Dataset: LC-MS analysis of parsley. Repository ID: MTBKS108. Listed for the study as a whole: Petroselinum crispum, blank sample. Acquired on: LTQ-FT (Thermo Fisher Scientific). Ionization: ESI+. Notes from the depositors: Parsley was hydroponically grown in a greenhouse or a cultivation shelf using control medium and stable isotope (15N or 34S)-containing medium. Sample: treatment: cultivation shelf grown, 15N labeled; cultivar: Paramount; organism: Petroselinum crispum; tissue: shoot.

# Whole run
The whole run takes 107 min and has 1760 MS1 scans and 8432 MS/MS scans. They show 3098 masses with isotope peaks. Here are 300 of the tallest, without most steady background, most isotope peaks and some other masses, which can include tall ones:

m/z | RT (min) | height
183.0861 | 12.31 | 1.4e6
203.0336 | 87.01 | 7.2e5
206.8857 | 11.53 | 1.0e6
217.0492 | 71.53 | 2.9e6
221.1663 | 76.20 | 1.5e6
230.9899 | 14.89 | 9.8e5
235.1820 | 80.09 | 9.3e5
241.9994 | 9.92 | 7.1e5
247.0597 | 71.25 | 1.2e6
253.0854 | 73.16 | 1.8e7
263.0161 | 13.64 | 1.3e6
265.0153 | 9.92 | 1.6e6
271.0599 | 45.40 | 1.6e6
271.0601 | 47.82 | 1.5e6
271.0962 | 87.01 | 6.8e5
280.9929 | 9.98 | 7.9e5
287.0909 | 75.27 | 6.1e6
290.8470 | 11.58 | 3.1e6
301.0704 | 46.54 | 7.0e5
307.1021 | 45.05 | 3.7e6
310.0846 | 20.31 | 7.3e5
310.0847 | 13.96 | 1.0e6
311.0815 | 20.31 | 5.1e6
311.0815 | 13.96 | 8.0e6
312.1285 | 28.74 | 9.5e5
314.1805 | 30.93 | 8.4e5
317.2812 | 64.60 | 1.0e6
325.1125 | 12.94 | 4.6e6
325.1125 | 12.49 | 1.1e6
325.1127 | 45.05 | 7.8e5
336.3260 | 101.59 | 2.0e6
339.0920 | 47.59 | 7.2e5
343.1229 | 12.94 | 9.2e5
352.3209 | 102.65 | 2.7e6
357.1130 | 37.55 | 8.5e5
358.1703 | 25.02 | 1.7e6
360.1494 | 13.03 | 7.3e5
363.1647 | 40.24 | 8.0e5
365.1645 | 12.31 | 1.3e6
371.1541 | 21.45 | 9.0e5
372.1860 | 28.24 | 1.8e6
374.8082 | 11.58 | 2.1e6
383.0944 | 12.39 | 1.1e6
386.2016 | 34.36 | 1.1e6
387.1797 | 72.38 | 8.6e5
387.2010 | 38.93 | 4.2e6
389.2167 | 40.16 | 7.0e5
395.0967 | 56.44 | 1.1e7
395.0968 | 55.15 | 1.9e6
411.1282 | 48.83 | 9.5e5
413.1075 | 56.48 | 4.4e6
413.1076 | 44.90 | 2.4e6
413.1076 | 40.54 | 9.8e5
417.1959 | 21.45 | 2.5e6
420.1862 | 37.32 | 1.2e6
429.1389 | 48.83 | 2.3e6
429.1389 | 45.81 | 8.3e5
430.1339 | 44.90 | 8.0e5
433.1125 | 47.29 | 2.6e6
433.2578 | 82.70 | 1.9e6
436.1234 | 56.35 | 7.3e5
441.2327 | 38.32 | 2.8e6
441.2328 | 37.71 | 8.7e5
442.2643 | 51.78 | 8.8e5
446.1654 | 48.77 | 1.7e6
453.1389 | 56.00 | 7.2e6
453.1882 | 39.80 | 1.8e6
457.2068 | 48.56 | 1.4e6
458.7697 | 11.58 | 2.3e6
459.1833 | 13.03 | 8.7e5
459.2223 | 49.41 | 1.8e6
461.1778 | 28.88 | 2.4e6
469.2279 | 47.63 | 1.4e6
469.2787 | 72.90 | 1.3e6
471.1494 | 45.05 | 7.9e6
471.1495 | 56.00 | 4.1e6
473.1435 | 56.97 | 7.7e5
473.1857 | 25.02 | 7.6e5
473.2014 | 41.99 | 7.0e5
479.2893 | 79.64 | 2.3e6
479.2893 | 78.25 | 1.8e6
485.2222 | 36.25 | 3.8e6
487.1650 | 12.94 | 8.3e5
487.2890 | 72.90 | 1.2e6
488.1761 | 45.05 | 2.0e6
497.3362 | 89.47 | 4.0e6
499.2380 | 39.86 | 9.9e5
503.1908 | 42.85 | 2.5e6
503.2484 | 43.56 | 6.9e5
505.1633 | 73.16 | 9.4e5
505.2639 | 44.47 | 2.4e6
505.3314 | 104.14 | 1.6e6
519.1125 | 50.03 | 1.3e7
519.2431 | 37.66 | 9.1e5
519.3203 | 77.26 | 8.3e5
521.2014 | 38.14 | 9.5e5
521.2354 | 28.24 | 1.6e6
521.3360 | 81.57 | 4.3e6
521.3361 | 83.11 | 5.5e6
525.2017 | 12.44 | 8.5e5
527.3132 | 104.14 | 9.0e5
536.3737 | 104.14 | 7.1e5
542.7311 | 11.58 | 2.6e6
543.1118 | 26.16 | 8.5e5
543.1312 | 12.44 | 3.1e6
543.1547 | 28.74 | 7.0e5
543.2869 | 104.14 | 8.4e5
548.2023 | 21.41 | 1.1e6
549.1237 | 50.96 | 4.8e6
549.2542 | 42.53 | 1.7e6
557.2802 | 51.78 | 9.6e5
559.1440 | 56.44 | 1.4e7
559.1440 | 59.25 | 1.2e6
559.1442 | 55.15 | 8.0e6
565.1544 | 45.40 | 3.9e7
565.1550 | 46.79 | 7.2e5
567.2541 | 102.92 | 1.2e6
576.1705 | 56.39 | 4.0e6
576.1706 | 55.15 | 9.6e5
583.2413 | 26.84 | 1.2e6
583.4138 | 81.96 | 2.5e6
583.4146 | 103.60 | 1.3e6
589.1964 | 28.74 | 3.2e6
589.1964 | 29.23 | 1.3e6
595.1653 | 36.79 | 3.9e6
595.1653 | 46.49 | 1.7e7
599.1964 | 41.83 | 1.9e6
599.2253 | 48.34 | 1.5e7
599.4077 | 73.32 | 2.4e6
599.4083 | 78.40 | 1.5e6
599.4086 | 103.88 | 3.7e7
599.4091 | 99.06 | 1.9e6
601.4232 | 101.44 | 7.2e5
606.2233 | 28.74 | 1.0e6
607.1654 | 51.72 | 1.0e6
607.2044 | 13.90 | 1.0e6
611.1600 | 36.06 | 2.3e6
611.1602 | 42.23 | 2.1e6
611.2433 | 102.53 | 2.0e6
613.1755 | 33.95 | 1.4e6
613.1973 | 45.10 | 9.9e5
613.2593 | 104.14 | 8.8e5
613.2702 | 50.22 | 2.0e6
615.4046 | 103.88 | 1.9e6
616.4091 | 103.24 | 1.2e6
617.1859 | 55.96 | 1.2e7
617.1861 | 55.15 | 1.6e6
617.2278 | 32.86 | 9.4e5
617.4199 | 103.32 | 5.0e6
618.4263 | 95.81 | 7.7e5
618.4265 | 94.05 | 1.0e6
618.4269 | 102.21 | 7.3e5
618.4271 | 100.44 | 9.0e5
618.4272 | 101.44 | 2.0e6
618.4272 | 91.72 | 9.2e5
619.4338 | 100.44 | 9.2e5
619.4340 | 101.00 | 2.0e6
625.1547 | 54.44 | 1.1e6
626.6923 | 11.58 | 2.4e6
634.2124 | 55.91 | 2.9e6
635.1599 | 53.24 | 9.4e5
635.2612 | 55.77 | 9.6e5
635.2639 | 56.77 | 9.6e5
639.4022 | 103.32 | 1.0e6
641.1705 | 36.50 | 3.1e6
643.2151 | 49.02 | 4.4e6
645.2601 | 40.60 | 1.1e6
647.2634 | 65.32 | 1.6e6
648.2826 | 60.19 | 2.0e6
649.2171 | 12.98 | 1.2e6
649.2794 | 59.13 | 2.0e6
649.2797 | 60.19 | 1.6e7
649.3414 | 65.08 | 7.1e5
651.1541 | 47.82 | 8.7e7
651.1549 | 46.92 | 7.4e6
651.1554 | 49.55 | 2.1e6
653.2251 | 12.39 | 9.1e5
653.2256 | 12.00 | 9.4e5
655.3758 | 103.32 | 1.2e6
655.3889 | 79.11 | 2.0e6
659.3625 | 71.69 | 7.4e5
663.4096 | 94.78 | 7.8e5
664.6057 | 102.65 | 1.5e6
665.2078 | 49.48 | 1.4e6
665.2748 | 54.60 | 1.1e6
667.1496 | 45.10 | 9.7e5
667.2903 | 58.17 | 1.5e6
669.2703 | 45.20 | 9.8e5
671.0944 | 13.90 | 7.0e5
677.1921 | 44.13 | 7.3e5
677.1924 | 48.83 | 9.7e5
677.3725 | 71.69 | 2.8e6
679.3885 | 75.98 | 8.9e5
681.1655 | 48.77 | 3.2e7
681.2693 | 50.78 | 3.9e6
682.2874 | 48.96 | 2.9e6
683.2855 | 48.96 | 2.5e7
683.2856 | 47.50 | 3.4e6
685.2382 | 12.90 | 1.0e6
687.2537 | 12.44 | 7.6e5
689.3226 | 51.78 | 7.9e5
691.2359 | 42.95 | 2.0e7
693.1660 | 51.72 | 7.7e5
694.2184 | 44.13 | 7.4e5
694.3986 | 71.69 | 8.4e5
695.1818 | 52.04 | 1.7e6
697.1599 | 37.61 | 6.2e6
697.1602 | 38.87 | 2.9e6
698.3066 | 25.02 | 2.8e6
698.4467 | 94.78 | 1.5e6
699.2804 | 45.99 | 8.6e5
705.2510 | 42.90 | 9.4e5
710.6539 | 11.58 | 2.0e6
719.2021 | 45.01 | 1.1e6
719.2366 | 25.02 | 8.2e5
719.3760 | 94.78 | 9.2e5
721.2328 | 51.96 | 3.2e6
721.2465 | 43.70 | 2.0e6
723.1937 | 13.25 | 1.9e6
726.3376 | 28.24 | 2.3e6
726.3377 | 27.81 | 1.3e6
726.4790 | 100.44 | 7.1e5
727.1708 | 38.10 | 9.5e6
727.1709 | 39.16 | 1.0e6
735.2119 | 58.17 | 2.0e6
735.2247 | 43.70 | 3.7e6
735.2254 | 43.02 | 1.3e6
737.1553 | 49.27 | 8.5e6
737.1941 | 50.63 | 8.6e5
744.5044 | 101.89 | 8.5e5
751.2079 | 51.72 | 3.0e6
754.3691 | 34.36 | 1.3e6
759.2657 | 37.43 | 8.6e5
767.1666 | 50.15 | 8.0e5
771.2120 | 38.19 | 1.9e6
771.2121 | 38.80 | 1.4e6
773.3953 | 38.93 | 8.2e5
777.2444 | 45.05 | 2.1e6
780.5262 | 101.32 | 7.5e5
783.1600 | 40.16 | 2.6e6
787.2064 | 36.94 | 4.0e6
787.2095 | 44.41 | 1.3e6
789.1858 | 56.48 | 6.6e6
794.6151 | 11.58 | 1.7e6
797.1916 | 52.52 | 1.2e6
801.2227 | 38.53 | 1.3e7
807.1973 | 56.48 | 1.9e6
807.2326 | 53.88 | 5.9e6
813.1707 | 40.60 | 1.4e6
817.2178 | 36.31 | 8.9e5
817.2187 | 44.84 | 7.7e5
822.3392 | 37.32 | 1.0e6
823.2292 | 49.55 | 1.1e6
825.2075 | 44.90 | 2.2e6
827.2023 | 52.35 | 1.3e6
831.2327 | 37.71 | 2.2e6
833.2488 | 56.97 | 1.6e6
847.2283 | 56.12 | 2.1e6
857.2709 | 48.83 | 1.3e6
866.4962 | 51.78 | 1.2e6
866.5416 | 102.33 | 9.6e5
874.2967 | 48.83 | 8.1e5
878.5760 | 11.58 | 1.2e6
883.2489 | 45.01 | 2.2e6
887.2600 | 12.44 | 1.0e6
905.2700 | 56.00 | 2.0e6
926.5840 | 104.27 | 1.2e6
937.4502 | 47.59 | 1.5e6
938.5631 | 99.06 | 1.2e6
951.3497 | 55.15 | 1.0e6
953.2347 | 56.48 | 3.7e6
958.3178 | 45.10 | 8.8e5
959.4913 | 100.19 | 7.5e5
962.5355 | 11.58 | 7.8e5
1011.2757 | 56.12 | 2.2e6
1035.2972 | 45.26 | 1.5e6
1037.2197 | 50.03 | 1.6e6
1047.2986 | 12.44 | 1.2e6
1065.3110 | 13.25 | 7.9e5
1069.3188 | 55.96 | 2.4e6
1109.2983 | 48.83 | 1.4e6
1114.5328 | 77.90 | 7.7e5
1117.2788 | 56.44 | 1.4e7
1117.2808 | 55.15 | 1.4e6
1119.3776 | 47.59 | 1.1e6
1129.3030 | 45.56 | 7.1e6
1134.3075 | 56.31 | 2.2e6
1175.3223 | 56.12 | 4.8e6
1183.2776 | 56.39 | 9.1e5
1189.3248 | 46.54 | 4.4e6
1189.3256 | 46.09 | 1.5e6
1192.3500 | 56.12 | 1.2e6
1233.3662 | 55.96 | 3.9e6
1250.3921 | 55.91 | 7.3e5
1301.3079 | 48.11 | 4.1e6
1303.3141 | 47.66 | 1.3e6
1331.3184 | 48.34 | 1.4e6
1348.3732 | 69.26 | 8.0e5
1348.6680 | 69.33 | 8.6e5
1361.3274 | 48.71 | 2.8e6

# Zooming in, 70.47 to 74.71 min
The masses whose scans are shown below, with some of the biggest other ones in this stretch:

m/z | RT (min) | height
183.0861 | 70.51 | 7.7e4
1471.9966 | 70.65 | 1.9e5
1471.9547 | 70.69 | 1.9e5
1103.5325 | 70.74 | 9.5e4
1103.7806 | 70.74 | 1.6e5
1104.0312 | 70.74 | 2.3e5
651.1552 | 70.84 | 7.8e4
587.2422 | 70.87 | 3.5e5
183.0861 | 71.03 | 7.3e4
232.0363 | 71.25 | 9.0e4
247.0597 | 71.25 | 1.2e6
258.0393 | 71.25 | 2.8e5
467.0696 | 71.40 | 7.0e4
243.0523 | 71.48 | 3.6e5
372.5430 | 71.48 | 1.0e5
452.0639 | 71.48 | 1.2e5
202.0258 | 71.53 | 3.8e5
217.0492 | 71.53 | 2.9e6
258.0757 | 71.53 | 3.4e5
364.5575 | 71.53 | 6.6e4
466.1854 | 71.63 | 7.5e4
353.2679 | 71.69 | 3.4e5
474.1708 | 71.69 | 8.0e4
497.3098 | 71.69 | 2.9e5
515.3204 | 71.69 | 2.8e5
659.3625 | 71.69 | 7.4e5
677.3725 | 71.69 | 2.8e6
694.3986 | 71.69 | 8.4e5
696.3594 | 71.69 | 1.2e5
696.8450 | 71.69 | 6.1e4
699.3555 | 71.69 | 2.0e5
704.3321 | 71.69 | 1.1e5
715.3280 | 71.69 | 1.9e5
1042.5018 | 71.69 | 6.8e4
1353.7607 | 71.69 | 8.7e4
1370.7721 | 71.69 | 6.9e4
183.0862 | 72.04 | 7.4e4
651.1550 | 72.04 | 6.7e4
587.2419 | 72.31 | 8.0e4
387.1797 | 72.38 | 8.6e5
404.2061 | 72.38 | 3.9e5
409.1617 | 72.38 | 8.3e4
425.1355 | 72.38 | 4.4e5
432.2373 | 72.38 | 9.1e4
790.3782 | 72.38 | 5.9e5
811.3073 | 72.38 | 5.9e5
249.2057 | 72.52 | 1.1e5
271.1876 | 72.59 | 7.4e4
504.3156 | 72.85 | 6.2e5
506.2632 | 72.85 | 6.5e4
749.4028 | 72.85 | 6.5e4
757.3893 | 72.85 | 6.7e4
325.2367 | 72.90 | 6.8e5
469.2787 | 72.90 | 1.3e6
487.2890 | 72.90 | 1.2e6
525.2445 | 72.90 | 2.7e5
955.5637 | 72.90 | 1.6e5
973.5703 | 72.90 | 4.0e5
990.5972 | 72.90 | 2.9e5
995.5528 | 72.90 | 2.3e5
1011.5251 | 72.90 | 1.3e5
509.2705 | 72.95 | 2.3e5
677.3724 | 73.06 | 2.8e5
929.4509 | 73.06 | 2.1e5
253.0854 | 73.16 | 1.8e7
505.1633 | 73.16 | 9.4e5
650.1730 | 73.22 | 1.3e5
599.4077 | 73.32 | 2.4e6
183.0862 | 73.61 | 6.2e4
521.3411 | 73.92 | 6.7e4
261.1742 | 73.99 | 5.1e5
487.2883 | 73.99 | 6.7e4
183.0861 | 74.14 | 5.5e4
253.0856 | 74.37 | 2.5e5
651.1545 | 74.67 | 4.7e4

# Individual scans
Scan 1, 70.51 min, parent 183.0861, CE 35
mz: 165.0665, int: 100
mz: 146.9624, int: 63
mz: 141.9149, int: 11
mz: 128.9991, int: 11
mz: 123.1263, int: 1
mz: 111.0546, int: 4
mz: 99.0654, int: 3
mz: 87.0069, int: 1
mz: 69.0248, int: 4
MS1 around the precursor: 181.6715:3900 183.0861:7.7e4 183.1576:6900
Ion formula probably C6H15O6+. Much of the strong signal is not assigned to this ion.

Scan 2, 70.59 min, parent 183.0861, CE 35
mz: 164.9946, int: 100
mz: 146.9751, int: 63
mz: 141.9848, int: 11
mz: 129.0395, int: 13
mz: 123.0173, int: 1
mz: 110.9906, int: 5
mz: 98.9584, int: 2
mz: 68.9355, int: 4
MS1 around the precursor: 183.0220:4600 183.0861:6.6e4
Ion formula probably C6H15O6+. A better scan would help confirm this. Much of the strong signal is not assigned to this ion.

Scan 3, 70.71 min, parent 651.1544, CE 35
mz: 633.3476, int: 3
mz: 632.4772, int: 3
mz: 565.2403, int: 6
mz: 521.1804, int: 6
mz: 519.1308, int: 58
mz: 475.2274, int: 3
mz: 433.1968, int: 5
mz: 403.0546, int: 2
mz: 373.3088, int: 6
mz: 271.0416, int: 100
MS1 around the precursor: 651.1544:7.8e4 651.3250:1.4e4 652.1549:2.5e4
Ion formula C29H31O17+; adduct and structure open. A better scan would help confirm this.

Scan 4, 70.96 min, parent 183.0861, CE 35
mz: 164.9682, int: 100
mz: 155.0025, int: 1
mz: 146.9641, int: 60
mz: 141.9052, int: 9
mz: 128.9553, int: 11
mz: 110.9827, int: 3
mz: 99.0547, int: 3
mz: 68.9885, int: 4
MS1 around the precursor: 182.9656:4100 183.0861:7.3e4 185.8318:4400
Ion formula probably C6H15O6+. Much of the strong signal is not assigned to this ion.

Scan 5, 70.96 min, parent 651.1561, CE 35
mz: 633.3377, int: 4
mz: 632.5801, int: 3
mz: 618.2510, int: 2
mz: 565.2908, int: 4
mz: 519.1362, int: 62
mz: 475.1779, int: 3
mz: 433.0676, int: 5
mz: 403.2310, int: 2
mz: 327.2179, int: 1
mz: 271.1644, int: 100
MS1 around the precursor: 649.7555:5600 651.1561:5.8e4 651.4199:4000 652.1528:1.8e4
Ion formula C29H31O17+; adduct and structure open. A better scan would help confirm this. Much of the strong signal is not assigned to this ion.

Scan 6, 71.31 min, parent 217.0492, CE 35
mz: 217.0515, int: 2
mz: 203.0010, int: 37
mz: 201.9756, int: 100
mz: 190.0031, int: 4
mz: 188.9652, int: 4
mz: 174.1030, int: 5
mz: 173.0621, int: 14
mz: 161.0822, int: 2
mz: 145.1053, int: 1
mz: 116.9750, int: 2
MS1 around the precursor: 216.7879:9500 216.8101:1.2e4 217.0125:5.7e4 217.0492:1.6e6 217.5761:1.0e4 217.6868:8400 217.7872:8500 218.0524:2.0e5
Ion formula probably C12H9O4+. A better scan would help confirm this. Much of the strong signal is not assigned to this ion.

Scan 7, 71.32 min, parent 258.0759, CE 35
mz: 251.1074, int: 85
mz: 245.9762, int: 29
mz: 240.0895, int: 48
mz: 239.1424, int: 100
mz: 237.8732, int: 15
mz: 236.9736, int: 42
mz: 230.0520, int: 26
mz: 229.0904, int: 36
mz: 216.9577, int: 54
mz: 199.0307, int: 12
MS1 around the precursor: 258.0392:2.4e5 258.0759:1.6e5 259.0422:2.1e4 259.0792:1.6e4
Ion formula probably C14H12NO4+. Another ion of the same compound would help confirm this. Much of the strong signal is not assigned to this ion. The spectrum may be mixed.

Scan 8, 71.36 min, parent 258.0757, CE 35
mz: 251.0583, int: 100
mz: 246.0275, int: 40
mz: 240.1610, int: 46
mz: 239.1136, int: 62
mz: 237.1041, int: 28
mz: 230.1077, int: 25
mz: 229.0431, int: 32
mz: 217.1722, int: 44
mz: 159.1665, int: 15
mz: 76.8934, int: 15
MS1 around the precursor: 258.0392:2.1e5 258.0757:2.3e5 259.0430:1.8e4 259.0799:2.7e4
Ion formula probably C14H12NO4+. Another ion of the same compound would help confirm this. Much of the strong signal is not assigned to this ion.

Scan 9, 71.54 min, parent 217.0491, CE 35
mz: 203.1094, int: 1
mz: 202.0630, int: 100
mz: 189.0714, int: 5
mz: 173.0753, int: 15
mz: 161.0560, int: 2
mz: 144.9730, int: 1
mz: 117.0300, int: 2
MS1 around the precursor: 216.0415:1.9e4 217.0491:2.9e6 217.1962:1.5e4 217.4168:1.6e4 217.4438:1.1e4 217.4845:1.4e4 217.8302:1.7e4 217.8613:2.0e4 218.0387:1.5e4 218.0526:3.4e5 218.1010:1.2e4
Ion formula probably C12H9O4+. A better scan would help confirm this. Much of the strong signal is not assigned to this ion.

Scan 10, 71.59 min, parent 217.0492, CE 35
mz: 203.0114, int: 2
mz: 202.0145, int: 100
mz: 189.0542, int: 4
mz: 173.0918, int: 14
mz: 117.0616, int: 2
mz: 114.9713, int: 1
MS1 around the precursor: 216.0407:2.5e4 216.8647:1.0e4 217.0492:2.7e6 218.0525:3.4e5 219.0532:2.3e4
Ion formula probably C12H9O4+. A better scan would help confirm this. Much of the strong signal is not assigned to this ion.

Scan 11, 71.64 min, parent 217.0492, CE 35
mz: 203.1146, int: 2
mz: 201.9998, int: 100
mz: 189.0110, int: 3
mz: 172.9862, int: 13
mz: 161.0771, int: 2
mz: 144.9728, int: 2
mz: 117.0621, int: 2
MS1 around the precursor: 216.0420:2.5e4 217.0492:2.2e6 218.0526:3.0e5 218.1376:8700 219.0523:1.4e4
Ion formula probably C12H9O4+. A better scan would help confirm this. Much of the strong signal is not assigned to this ion.

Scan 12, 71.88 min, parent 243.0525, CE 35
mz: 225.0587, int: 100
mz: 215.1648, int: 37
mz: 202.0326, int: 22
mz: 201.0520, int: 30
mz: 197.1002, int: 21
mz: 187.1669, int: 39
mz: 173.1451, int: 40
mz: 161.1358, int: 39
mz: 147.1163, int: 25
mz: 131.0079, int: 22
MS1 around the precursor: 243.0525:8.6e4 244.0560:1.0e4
Unknown.

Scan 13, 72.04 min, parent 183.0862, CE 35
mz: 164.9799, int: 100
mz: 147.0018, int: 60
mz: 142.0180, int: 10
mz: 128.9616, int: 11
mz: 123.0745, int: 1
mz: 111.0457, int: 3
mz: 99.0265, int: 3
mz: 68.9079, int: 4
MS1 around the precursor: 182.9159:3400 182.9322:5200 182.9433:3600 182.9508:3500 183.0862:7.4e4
Ion formula probably C6H15O6+. Much of the strong signal is not assigned to this ion.

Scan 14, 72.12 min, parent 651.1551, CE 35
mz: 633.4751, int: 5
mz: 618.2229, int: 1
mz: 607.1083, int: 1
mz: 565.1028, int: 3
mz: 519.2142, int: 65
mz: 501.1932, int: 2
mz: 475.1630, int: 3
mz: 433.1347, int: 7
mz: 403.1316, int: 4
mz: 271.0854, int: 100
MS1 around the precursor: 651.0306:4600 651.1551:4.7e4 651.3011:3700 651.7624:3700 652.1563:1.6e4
Ranked ion formulas (unconfirmed): C40H28FN2O2S2+ 0.18.

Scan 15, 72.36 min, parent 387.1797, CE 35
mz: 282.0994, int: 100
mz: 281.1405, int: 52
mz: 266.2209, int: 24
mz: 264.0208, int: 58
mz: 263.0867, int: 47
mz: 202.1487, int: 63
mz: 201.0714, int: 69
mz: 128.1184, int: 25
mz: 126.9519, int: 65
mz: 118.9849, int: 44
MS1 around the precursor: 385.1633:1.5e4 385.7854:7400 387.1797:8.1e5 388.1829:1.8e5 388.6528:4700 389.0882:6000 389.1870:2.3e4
Small ions: 128.1184 C6H14N3+.

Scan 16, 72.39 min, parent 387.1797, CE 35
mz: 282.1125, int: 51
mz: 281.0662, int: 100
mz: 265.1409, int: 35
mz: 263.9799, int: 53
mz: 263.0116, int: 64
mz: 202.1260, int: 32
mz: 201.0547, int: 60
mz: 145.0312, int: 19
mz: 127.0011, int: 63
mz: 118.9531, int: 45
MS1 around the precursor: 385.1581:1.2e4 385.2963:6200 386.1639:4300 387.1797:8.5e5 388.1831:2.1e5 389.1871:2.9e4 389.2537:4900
Ion formula probably C22H27O6+. Much of the strong signal is not assigned to this ion.

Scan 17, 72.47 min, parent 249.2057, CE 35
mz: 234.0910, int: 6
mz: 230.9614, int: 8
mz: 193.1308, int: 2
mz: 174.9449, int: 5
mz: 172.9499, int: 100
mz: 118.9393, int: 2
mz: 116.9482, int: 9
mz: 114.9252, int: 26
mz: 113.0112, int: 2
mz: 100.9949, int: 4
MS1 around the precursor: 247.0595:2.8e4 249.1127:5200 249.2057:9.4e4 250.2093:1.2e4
Reads as inorganic or metal-containing ion. A better scan would help confirm this.

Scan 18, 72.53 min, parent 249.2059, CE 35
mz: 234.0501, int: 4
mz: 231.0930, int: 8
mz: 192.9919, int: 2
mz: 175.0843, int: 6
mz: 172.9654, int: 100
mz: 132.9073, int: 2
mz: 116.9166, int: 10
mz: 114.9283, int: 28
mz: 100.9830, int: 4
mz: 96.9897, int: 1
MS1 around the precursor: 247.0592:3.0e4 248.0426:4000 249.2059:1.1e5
Reads as inorganic or metal-containing ion.

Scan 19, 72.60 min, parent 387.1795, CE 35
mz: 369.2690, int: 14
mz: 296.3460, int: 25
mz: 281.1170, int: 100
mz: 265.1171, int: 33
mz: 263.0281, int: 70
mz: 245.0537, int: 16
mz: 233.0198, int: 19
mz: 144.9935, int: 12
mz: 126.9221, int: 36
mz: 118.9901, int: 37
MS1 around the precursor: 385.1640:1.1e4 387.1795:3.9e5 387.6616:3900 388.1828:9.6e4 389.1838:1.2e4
Ion formula probably C22H27O6+. Much of the strong signal is not assigned to this ion.

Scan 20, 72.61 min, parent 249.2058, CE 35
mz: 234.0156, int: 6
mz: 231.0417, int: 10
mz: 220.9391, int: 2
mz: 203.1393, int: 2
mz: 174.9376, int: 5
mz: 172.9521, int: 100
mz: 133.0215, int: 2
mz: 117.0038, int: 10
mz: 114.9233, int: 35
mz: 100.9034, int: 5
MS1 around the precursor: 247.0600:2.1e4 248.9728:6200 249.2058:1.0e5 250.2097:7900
Reads as inorganic or metal-containing ion. A better scan would help confirm this.

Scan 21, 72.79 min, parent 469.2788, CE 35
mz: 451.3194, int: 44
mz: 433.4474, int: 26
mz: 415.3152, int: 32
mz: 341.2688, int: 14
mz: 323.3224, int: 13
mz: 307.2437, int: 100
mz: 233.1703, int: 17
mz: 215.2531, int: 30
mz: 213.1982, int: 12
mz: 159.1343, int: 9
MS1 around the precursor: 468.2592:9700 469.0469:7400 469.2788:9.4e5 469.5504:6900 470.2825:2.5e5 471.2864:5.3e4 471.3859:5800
Ion formula probably C25H41O8+. Much of the strong signal is not assigned to this ion.

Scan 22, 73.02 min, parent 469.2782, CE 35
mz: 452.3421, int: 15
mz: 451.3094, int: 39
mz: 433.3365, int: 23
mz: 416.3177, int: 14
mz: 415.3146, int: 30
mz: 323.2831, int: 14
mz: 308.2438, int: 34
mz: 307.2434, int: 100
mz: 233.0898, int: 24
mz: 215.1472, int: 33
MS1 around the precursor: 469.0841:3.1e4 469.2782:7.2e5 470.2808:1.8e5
Unassigned.

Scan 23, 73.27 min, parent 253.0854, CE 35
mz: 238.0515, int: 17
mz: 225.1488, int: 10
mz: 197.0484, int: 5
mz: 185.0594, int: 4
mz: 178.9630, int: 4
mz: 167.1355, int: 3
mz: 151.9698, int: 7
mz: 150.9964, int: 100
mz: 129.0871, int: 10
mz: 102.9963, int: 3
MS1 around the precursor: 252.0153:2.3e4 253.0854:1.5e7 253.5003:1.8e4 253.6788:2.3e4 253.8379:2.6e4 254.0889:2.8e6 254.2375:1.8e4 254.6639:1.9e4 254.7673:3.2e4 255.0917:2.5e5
Ranked ion formulas (unconfirmed): C8H17N2O5S+ 0.17.

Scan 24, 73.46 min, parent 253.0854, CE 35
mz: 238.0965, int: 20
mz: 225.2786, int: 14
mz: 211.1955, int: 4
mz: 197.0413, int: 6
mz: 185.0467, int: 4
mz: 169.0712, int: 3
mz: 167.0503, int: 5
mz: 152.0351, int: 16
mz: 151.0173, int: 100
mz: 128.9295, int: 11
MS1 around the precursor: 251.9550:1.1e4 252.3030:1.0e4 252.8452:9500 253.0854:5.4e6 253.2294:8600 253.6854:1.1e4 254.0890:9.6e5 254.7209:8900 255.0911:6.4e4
Ranked ion formulas (unconfirmed): C16H13O3+ 0.37.

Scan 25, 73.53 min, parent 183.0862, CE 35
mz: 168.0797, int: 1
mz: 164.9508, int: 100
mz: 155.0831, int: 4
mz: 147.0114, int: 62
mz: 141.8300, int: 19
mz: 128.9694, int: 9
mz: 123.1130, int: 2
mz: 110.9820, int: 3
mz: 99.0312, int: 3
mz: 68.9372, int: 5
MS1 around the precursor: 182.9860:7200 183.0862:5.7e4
Ion formula probably C6H15O6+. Much of the strong signal is not assigned to this ion.

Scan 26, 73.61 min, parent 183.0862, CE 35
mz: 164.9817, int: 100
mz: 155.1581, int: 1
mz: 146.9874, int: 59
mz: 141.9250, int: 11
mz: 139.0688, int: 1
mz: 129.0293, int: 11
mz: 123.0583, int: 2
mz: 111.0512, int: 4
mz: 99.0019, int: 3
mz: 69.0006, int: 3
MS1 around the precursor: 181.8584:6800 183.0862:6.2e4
Reads as inorganic or metal-containing ion. A better scan would help confirm this.

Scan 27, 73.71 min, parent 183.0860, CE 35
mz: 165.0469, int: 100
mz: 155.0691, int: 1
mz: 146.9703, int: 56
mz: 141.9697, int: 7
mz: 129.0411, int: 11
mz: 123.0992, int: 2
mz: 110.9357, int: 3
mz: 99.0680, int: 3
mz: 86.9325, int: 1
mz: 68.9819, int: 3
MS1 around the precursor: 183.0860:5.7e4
Ion formula probably C6H15O6+. A better scan would help confirm this. Much of the strong signal is not assigned to this ion.

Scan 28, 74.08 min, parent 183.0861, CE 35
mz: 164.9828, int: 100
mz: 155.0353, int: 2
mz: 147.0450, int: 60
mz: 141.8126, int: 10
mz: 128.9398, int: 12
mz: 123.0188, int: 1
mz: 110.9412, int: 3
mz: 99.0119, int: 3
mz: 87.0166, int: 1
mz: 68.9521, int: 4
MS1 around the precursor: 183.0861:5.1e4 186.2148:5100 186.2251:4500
Ion formula probably C6H15O6+. Much of the strong signal is not assigned to this ion.

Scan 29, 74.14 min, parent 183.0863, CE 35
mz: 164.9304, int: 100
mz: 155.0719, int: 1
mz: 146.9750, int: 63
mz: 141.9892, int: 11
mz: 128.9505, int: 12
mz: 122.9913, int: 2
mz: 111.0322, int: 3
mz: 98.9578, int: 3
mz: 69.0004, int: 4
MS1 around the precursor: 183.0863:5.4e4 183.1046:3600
Ion formula probably C6H15O6+. Much of the strong signal is not assigned to this ion.

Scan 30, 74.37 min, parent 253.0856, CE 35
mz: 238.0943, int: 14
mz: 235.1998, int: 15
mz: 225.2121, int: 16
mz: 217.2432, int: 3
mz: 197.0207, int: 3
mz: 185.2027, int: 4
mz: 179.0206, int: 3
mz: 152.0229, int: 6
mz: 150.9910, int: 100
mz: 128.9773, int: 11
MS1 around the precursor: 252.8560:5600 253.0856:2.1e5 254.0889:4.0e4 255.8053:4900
Ion formula probably C16H13O3+. A better scan would help confirm this. Much of the strong signal is not assigned to this ion.

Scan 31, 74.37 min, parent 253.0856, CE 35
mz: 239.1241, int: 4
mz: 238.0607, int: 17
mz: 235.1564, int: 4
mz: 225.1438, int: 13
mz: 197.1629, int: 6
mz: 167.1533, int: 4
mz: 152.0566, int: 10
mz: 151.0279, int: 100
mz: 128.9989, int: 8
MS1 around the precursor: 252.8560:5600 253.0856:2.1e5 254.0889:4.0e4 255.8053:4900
Ion formula probably C16H13O3+. A better scan would help confirm this.

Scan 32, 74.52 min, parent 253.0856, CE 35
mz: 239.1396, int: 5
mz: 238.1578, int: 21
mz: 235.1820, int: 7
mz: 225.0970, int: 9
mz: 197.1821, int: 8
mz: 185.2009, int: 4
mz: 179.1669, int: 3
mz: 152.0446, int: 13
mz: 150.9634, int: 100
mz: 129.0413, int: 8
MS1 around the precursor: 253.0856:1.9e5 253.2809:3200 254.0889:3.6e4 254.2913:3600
Ion formula probably C16H13O3+. A better scan would help confirm this.

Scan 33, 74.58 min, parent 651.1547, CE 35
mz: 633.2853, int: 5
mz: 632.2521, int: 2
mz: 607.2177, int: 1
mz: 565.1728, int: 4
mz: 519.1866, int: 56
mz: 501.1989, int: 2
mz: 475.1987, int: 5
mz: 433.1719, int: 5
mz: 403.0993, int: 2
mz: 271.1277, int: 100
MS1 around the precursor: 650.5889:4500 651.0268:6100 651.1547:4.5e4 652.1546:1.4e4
Ranked ion formulas (unconfirmed): C37H26F3N2O4S+ 0.31.

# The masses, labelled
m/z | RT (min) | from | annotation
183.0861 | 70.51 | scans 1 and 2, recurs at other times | tentatively C6H15O6+ (the spectrum may be mixed) (perhaps background, or a peak's tail)
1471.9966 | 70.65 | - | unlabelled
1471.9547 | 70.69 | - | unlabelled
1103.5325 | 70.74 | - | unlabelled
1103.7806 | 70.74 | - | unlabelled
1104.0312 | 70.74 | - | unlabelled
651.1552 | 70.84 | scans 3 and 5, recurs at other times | probably C29H31O17+ (perhaps background, or a peak's tail)
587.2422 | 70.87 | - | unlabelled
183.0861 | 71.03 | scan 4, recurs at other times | tentatively C6H15O6+ (the spectrum may be mixed) (perhaps background, or a peak's tail)
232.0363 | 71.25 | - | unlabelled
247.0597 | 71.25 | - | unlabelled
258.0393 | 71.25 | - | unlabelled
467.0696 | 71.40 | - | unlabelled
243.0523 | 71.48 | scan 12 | unlabelled
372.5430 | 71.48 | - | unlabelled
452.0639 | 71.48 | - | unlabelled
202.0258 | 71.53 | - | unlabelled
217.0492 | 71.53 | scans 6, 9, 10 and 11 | tentatively C12H9O4+ (the spectrum may be mixed)
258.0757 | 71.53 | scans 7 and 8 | tentatively C14H12NO4+ (the spectrum may be mixed)
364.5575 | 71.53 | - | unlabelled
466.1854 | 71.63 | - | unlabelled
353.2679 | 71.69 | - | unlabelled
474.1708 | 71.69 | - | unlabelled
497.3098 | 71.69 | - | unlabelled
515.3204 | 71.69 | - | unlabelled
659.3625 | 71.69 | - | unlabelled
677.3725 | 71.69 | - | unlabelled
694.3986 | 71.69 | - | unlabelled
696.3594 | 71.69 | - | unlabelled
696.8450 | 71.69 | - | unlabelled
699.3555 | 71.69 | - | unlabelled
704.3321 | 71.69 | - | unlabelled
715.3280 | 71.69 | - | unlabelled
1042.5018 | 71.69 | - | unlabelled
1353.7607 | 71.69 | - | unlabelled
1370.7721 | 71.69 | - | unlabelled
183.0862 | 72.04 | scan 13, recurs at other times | tentatively C6H15O6+ (the spectrum may be mixed) (perhaps background, or a peak's tail)
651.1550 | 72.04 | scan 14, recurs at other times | unlabelled (perhaps background, or a peak's tail)
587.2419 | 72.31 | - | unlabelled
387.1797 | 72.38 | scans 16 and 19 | tentatively C22H27O6+ (the spectrum may be mixed), which with 409.1617, 404.2061, 425.1355, 790.3782 and 811.3073 fits [M+H]+ of C22H26O6
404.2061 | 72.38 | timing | probably [M+NH4]+ of the molecule that gives 387.1797 (tentatively C22H26O6)
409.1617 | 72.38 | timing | probably [M+Na]+ of the molecule that gives 387.1797 (tentatively C22H26O6)
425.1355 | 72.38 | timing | probably [M+K]+ of the molecule that gives 387.1797 (tentatively C22H26O6)
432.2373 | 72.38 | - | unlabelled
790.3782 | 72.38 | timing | probably [2M+NH4]+ of the molecule that gives 387.1797 (tentatively C22H26O6)
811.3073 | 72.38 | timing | probably [2M+K]+ of the molecule that gives 387.1797 (tentatively C22H26O6)
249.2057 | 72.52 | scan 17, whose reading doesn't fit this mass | unlabelled
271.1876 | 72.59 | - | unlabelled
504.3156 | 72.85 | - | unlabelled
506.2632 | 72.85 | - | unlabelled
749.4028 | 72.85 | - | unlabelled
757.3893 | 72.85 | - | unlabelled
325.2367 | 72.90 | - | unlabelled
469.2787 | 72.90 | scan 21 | tentatively C25H41O8+ (the spectrum may be mixed)
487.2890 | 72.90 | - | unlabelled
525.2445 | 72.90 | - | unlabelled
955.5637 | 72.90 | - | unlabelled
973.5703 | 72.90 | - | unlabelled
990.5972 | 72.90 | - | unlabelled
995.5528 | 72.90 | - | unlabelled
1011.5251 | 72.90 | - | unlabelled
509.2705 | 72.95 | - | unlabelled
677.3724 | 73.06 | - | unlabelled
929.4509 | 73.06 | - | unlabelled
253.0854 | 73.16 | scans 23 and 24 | unlabelled
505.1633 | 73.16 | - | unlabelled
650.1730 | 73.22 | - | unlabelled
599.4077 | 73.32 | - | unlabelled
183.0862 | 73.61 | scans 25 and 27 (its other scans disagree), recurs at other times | tentatively C6H15O6+ (the spectrum may be mixed) (perhaps background, or a peak's tail)
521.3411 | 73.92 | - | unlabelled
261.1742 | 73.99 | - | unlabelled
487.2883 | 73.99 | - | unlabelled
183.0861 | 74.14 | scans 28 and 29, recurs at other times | tentatively C6H15O6+ (the spectrum may be mixed) (perhaps background, or a peak's tail)
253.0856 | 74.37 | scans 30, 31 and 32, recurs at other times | tentatively C16H13O3+ (the spectrum may be mixed) (perhaps background, or a peak's tail)
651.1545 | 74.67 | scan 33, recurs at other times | unlabelled (perhaps background, or a peak's tail)

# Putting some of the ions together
- At 72.38 min, 6 masses probably come from one molecule, C22H26O6: 387.1797 [M+H]+, 409.1617 [M+Na]+, 404.2061 [M+NH4]+, 425.1355 [M+K]+, 790.3782 [2M+NH4]+ and 811.3073 [2M+K]+.